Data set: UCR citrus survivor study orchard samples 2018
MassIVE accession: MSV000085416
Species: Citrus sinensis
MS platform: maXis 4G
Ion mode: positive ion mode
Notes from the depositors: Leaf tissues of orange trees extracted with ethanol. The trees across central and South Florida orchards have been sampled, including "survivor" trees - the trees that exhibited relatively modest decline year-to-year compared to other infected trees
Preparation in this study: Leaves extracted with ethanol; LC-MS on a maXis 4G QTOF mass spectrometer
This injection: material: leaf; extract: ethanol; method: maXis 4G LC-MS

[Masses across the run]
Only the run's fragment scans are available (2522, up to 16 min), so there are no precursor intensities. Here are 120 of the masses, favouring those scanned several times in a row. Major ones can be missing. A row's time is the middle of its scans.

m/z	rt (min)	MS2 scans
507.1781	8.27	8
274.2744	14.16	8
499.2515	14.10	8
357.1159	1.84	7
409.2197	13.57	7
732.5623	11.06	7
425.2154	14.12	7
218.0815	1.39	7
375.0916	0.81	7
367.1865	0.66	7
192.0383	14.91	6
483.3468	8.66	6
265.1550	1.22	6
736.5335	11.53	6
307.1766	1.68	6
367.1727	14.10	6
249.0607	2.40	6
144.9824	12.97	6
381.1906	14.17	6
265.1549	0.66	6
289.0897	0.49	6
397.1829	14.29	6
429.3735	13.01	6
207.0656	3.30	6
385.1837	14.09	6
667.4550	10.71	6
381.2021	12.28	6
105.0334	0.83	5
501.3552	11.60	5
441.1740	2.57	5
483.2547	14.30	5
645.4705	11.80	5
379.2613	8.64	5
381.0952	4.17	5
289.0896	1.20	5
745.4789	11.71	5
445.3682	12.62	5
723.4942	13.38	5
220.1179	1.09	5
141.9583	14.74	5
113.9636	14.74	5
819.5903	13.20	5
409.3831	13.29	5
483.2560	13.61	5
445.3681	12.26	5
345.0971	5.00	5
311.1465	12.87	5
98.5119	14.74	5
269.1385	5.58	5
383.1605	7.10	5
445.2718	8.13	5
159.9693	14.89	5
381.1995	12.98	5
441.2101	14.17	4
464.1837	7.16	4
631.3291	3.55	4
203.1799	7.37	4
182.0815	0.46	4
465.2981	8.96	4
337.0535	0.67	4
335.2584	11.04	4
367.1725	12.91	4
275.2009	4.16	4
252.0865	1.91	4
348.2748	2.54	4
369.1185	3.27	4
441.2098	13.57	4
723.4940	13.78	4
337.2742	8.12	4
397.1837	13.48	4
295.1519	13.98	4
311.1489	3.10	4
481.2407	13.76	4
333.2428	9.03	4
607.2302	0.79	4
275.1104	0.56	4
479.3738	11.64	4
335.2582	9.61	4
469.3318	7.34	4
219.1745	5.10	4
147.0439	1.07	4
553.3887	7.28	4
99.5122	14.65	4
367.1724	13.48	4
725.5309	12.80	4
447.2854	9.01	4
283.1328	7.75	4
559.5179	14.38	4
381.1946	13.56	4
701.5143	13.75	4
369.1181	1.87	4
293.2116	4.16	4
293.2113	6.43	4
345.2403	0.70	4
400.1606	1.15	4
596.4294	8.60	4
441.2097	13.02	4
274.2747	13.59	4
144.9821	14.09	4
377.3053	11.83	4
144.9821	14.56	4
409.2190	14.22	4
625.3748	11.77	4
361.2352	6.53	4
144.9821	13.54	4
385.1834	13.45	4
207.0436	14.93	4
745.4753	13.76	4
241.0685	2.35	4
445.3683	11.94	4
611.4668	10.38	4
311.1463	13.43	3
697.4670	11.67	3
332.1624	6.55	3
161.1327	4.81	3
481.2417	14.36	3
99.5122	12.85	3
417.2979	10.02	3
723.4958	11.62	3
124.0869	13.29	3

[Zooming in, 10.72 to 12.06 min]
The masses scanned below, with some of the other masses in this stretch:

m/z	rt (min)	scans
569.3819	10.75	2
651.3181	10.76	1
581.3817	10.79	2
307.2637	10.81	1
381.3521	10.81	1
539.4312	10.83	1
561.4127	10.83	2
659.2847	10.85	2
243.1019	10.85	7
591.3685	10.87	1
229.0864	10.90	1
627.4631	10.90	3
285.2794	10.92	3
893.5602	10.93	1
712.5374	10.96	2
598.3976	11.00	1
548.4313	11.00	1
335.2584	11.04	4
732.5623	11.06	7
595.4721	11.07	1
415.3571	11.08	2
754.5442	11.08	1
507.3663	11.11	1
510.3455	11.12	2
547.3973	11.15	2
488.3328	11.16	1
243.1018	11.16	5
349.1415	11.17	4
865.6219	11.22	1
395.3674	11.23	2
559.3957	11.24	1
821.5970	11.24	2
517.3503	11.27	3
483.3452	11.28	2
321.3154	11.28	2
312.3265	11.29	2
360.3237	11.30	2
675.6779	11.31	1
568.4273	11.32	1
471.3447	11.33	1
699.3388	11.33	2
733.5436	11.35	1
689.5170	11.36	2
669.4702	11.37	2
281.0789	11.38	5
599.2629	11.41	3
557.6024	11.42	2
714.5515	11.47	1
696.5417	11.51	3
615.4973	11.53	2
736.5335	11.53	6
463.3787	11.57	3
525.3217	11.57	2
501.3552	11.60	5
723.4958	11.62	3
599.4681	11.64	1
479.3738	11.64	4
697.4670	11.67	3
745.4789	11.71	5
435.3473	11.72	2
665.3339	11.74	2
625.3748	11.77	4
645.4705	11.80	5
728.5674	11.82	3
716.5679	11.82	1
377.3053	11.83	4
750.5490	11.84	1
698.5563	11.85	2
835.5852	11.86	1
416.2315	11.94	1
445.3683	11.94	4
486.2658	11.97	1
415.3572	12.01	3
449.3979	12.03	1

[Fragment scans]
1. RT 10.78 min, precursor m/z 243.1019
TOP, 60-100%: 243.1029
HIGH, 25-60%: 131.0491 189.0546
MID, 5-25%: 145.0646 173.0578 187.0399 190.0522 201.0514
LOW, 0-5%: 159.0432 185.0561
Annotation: The ion is C15H15O3+. Likely class: Coumarins and derivatives.
Peak assignments: 243.1029 C15H15O3+ precursor; 189.0546 C11H9O3+; 187.0399 C11H7O3+; 159.0432 C10H7O2+; 145.0646 C10H9O+; 131.0491 C9H7O+
Structure candidates, most likely first: Auraptenol, C=C(C)C(O)Cc1c(OC)ccc2ccc(=O)oc12 as [M+H-H2O]+ (19%); Meranzin, COc1ccc2ccc(=O)oc2c1CC(O)C(C)(C)O as [M+H-2H2O]+ (17%); none of these (64%)

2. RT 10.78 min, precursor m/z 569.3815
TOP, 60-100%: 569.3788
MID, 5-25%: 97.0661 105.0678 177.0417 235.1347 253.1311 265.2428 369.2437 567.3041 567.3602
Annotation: The ion is C33H54NaO6+. This ion alone may not settle the call.

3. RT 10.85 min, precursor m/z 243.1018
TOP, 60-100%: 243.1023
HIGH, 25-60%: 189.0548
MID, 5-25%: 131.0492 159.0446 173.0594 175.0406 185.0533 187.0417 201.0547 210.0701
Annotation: The ion is C15H15O3+. Likely class: Coumarins and derivatives.
Peak assignments: 243.1023 C15H15O3+ precursor; 201.0547 C12H9O3+; 189.0548 C11H9O3+; 173.0594 C11H9O2+; 159.0446 C10H7O2+; 131.0492 C9H7O+
Structure candidates, most likely first: Auraptenol, C=C(C)C(O)Cc1c(OC)ccc2ccc(=O)oc12 as [M+H-H2O]+ (22%); Meranzin, COc1ccc2ccc(=O)oc2c1CC(O)C(C)(C)O as [M+H-2H2O]+ (4%); Micromarin F, COc1ccc2ccc(=O)oc2c1CC=C(C)CO as [M+H-H2O]+ (3%); none of these (71%)

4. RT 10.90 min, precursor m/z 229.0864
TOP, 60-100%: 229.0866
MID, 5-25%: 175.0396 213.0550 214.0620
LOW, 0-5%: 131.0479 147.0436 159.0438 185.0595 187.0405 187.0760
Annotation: Likely formula C14H12O3 ([M+H]+, ion C14H13O3+).
Peak assignments: 229.0866 C14H13O3+ precursor; 214.0620 C13H10O3+•; 213.0550 C13H9O3+; 187.0760 C12H11O2+; 185.0595 C12H9O2+; 175.0396 C10H7O3+; 159.0438 C10H7O2+; 147.0436 C9H7O2+
Structure candidates for C14H12O3 [M+H]+, most likely first: Seselin, CC1(C)C=Cc2c(ccc3ccc(=O)oc23)O1 (19%); Xanthyletin, CC1(C)C=Cc2cc3ccc(=O)oc3cc2O1 (11%); none of these (70%)

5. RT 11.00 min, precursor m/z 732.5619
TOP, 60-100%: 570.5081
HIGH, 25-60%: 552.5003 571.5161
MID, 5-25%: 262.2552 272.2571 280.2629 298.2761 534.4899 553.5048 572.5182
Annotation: Likely formula C40H77NO10 ([M+H]+, ion C40H78NO10+). Likely class: Sphingolipids.
Peak assignments: 570.5081 C34H68NO5+; 552.5003 C34H66NO4+; 534.4899 C34H64NO3+; 280.2629 C18H34NO+

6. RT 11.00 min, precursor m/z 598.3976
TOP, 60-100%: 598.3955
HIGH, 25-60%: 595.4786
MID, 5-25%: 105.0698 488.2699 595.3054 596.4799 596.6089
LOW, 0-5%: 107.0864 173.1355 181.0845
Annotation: Fragments with one fitting formula: 105.0698 C8H9+. No confident formula. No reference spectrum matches.

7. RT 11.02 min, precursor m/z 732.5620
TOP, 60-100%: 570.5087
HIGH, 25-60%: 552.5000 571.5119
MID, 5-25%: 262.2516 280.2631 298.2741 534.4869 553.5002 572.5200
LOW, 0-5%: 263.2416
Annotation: Likely formula C40H77NO10 ([M+H]+, ion C40H78NO10+). Likely class: Sphingolipids.
Peak assignments: 570.5087 C34H68NO5+; 553.5002 C38H65O2+; 552.5000 C34H66NO4+; 534.4869 C34H64NO3+; 298.2741 C18H36NO2+; 280.2631 C18H34NO+

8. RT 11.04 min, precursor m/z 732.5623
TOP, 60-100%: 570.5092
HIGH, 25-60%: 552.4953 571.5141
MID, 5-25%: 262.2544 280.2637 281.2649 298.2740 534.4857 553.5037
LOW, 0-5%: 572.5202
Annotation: Likely formula C40H77NO10 ([M+H]+, ion C40H78NO10+). Likely class: Sphingolipids.
Peak assignments: 570.5092 C34H68NO5+; 298.2740 C18H36NO2+; 280.2637 C18H34NO+

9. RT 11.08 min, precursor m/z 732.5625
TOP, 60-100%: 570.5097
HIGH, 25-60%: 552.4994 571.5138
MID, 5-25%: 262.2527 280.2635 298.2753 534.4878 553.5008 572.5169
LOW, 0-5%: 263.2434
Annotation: Likely formula C40H77NO10 ([M+H]+, ion C40H78NO10+). Likely class: Sphingolipids.
Peak assignments: 570.5097 C34H68NO5+; 552.4994 C34H66NO4+; 534.4878 C34H64NO3+; 298.2753 C18H36NO2+; 280.2635 C18H34NO+; 262.2527 C18H32N+

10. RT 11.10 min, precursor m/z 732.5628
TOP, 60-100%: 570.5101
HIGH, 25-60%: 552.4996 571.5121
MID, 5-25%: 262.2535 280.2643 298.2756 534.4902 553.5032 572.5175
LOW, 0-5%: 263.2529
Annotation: Likely formula C40H77NO10 ([M+H]+, ion C40H78NO10+). Likely class: Sphingolipids.
Peak assignments: 570.5101 C34H68NO5+; 552.4996 C34H66NO4+; 534.4902 C34H64NO3+; 280.2643 C18H34NO+; 262.2535 C18H32N+

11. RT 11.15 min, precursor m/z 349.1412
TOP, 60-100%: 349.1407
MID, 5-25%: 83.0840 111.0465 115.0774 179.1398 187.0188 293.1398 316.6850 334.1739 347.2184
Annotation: The ion is C20H22NaO4+. This ion alone may not settle the call.

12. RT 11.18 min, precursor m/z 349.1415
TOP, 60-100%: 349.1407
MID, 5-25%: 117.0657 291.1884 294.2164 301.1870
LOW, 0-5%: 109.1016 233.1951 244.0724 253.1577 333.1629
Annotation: The ion is C20H22NaO4+. This ion alone may not settle the call.

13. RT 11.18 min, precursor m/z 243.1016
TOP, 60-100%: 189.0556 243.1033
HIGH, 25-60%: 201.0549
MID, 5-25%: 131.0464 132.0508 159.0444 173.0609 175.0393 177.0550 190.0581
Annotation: Mass differences fit C3H6 to 201.0549, C5H8 to 175.0393. No confident formula. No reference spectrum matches.

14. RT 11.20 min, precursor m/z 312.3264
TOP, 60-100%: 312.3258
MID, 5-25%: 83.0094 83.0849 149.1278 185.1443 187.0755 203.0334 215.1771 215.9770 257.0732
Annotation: Tentative composition C20H42NO+. A better scan would help confirm this.

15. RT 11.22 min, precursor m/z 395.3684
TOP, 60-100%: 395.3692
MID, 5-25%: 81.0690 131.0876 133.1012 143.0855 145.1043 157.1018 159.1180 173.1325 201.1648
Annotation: Tentative composition C29H47+. A better scan would help confirm this.

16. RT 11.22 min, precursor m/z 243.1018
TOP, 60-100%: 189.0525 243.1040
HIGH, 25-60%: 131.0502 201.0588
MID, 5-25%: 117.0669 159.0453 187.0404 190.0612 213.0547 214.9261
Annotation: No confident formula. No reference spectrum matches.

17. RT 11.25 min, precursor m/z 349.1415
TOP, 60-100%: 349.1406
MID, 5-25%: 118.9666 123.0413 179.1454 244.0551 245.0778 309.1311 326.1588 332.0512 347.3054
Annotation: Tentative composition C20H22NaO4+.

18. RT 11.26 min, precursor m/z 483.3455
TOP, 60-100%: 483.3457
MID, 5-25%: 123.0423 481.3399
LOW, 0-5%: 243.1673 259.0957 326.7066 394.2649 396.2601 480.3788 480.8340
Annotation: Tentative composition C29H48NaO4+. A better scan would help confirm this.

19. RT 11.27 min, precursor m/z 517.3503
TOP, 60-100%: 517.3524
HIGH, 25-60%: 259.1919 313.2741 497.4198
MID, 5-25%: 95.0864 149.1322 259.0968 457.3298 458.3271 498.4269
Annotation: Mass differences fit C2H4O2 to 457.3298. Fragments with one fitting formula: 149.1322 C11H17+. No confident formula. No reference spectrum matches.

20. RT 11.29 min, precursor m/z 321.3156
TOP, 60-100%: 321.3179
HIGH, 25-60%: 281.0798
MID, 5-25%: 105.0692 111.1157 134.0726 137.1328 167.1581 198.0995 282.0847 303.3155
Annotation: Fragments with one fitting formula: 137.1328 C10H17+. No confident formula. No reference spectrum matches.

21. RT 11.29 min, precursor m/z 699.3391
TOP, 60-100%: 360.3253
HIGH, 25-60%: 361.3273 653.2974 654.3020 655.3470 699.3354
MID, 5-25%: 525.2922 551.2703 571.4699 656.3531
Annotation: Mass differences fit CO2 to 655.3470, C2H6O to 653.2974. No confident formula. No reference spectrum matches.

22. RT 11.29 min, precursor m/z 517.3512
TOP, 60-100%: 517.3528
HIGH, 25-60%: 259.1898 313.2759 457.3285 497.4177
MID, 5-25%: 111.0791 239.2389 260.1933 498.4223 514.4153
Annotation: Mass differences fit C2H4O2 to 457.3285. No confident formula. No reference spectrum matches.

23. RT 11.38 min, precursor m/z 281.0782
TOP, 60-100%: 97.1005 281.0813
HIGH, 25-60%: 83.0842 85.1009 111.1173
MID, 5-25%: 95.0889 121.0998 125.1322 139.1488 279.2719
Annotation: Fragments with one fitting formula: 125.1322 C9H17+, 111.1173 C8H15+, 85.1009 C6H13+. No confident formula. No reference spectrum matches.

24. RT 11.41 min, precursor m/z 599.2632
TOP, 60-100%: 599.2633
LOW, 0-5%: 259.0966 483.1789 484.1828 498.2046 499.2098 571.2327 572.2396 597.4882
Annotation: Mass differences fit C2H4 to 571.2327. Formula candidates: C36H39O8+, score 0.46. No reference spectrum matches.

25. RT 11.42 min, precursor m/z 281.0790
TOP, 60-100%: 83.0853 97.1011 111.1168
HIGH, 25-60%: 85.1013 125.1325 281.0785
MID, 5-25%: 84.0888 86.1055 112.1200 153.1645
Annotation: Tentative composition C15H14NaO4+. May be an in-source fragment.

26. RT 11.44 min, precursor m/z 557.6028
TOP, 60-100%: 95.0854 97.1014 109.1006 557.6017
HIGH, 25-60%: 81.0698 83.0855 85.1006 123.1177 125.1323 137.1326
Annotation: Tentative composition C40H77+.
Peak assignments: 557.6017 C40H77+ precursor; 137.1326 C10H17+; 125.1323 C9H17+; 123.1177 C9H15+; 109.1006 C8H13+; 97.1014 C7H13+; 95.0854 C7H11+; 85.1006 C6H13+; 83.0855 C6H11+; 81.0698 C6H9+

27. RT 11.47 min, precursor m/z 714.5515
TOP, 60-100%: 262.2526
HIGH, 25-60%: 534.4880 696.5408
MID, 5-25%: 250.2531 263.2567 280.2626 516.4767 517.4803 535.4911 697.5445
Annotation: Tentatively the lipid HexCer 34:2;O3 (C40H75NO9, [M+H]+).
Peak assignments: 696.5408 C40H74NO8+; 534.4880 C34H64NO3+; 516.4767 C34H62NO2+; 280.2626 C18H34NO+; 262.2526 C18H32N+; 250.2531 C17H32N+

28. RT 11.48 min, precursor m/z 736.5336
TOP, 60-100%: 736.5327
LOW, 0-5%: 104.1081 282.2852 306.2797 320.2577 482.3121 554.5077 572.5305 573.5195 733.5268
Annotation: Appears at about the same time as scan 27, and together they fit one molecule, C40H75NO9, as [M+H]+ there and [M+Na]+ here. That would make the ion C40H75NNaO9+.
Peak assignments: 736.5327 C40H75NNaO9+ precursor; 573.5195 C36H70NaO3+; 554.5077 C38H66O2+•; 482.3121 C26H44NO7+; 320.2577 C20H34NO2+; 306.2797 C20H36NO+

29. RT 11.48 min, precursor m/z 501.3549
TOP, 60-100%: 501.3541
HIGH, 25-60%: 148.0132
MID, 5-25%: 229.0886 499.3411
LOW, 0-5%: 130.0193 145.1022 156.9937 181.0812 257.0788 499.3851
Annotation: Tentative composition C29H50NaO5+. This ion alone may not settle the call.
Peak assignments: 501.3541 C29H50NaO5+ precursor; 148.0132 C6H5NaO3+•

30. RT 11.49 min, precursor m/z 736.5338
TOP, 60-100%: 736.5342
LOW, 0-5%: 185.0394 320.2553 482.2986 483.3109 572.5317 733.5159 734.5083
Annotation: Elutes with scan 27, and the two masses fit one molecule, C40H75NO9, as [M+H]+ there and [M+Na]+ here. So this ion is probably C40H75NNaO9+.

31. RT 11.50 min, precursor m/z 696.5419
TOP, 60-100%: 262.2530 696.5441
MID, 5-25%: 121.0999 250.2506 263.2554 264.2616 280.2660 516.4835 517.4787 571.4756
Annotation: Elutes with scan 27, and the two masses fit one molecule, C40H75NO9, as [M+H]+ there and [M+H-H2O]+ here. That would make the ion C40H74NO8+.
Peak assignments: 696.5441 C40H74NO8+ precursor; 517.4787 C38H61+; 262.2530 C18H32N+

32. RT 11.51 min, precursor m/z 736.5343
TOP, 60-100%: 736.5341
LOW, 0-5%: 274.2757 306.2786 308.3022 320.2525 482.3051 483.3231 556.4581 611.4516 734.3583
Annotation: Comes out with scan 27, and together they fit one molecule, C40H75NO9, as [M+H]+ there and [M+Na]+ here. So this ion is probably C40H75NNaO9+.

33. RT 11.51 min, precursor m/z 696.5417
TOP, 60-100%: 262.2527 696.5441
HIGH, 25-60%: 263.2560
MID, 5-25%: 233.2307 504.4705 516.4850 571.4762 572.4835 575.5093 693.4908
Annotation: Elutes with scan 27, and together they fit one molecule, C40H75NO9, as [M+H]+ there and [M+H-H2O]+ here. That would make the ion C40H74NO8+.
Peak assignments: 696.5441 C40H74NO8+ precursor; 504.4705 C37H60+•; 262.2527 C18H32N+

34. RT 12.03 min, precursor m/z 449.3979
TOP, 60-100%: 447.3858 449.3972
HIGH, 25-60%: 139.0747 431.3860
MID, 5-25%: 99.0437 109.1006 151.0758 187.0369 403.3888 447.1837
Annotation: Tentative composition C29H53O3+. A better scan would help confirm this.

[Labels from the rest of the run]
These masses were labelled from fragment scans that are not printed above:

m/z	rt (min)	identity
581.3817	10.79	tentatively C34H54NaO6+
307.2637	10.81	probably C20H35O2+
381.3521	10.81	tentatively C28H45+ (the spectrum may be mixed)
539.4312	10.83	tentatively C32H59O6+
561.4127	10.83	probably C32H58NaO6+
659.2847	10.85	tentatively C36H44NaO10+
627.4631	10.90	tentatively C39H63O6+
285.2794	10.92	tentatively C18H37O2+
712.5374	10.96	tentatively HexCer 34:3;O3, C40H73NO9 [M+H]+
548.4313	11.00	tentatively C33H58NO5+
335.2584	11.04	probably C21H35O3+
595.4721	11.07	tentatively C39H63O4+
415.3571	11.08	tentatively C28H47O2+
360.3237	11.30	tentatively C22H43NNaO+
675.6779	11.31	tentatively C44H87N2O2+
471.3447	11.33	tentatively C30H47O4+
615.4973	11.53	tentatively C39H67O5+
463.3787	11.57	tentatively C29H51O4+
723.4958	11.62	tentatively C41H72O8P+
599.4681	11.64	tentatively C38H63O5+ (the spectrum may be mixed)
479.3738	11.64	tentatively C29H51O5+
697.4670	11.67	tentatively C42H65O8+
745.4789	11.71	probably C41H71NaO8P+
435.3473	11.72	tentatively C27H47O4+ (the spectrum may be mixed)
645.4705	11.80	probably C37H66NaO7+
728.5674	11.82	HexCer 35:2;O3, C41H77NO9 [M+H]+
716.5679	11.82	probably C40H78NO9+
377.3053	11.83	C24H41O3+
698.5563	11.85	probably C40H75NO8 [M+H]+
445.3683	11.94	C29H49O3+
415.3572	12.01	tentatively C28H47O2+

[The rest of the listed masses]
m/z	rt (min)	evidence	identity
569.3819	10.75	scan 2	probably C33H54NaO6+
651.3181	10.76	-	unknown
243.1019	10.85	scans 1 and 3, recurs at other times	C15H15O3+ (perhaps background, or a peak's tail)
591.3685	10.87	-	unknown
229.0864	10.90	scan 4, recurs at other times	probably C14H12O3 [M+H]+ (perhaps background, or a peak's tail)
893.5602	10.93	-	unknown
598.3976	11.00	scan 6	unknown
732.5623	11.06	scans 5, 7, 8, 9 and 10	probably C40H77NO10 [M+H]+
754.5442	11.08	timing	probably [M+Na]+ of the molecule that gives 732.5623 (C40H77NO10)
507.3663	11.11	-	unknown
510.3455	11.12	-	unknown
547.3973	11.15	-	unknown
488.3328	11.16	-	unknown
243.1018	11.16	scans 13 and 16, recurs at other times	unknown (perhaps background, or a peak's tail)
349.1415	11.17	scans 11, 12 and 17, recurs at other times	probably C20H22NaO4+ (perhaps background, or a peak's tail)
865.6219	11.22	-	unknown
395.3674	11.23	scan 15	tentatively C29H47+
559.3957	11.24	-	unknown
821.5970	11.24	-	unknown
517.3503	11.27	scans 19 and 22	unknown
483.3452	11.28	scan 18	tentatively C29H48NaO4+
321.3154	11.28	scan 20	unknown
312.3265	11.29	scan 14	tentatively C20H42NO+
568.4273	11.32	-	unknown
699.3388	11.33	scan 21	unknown
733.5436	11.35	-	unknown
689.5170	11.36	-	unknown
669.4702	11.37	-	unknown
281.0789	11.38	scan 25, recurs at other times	tentatively C15H14NaO4+ (perhaps background, or a peak's tail)
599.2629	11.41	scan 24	unknown
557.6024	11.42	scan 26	tentatively C40H77+
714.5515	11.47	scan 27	tentatively HexCer 34:2;O3, C40H75NO9 [M+H]+
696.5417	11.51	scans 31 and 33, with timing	probably [M+H-H2O]+ of the molecule that gives 714.5515 (tentatively HexCer 34:2;O3)
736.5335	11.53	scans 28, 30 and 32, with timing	probably [M+Na]+ of the molecule that gives 714.5515 (tentatively HexCer 34:2;O3)
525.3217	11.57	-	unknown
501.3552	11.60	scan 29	tentatively C29H50NaO5+
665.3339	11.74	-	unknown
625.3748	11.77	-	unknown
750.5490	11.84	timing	probably [M+Na]+ of the molecule that gives 728.5674 (HexCer 35:2;O3)
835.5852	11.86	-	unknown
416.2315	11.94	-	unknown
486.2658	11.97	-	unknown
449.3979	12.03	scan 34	tentatively C29H53O3+

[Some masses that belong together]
- At 11.06 min, 2 masses probably come from one molecule, C40H77NO10: 732.5623 [M+H]+ and 754.5442 [M+Na]+.
- At 11.47 min, 3 masses probably come from one molecule, tentatively HexCer 34:2;O3 (C40H75NO9): 714.5515 [M+H]+, 736.5335 [M+Na]+ and 696.5417 [M+H-H2O]+.
- At 11.82 min, 2 masses probably come from one molecule, HexCer 35:2;O3 (C41H77NO9): 728.5674 [M+H]+ and 750.5490 [M+Na]+.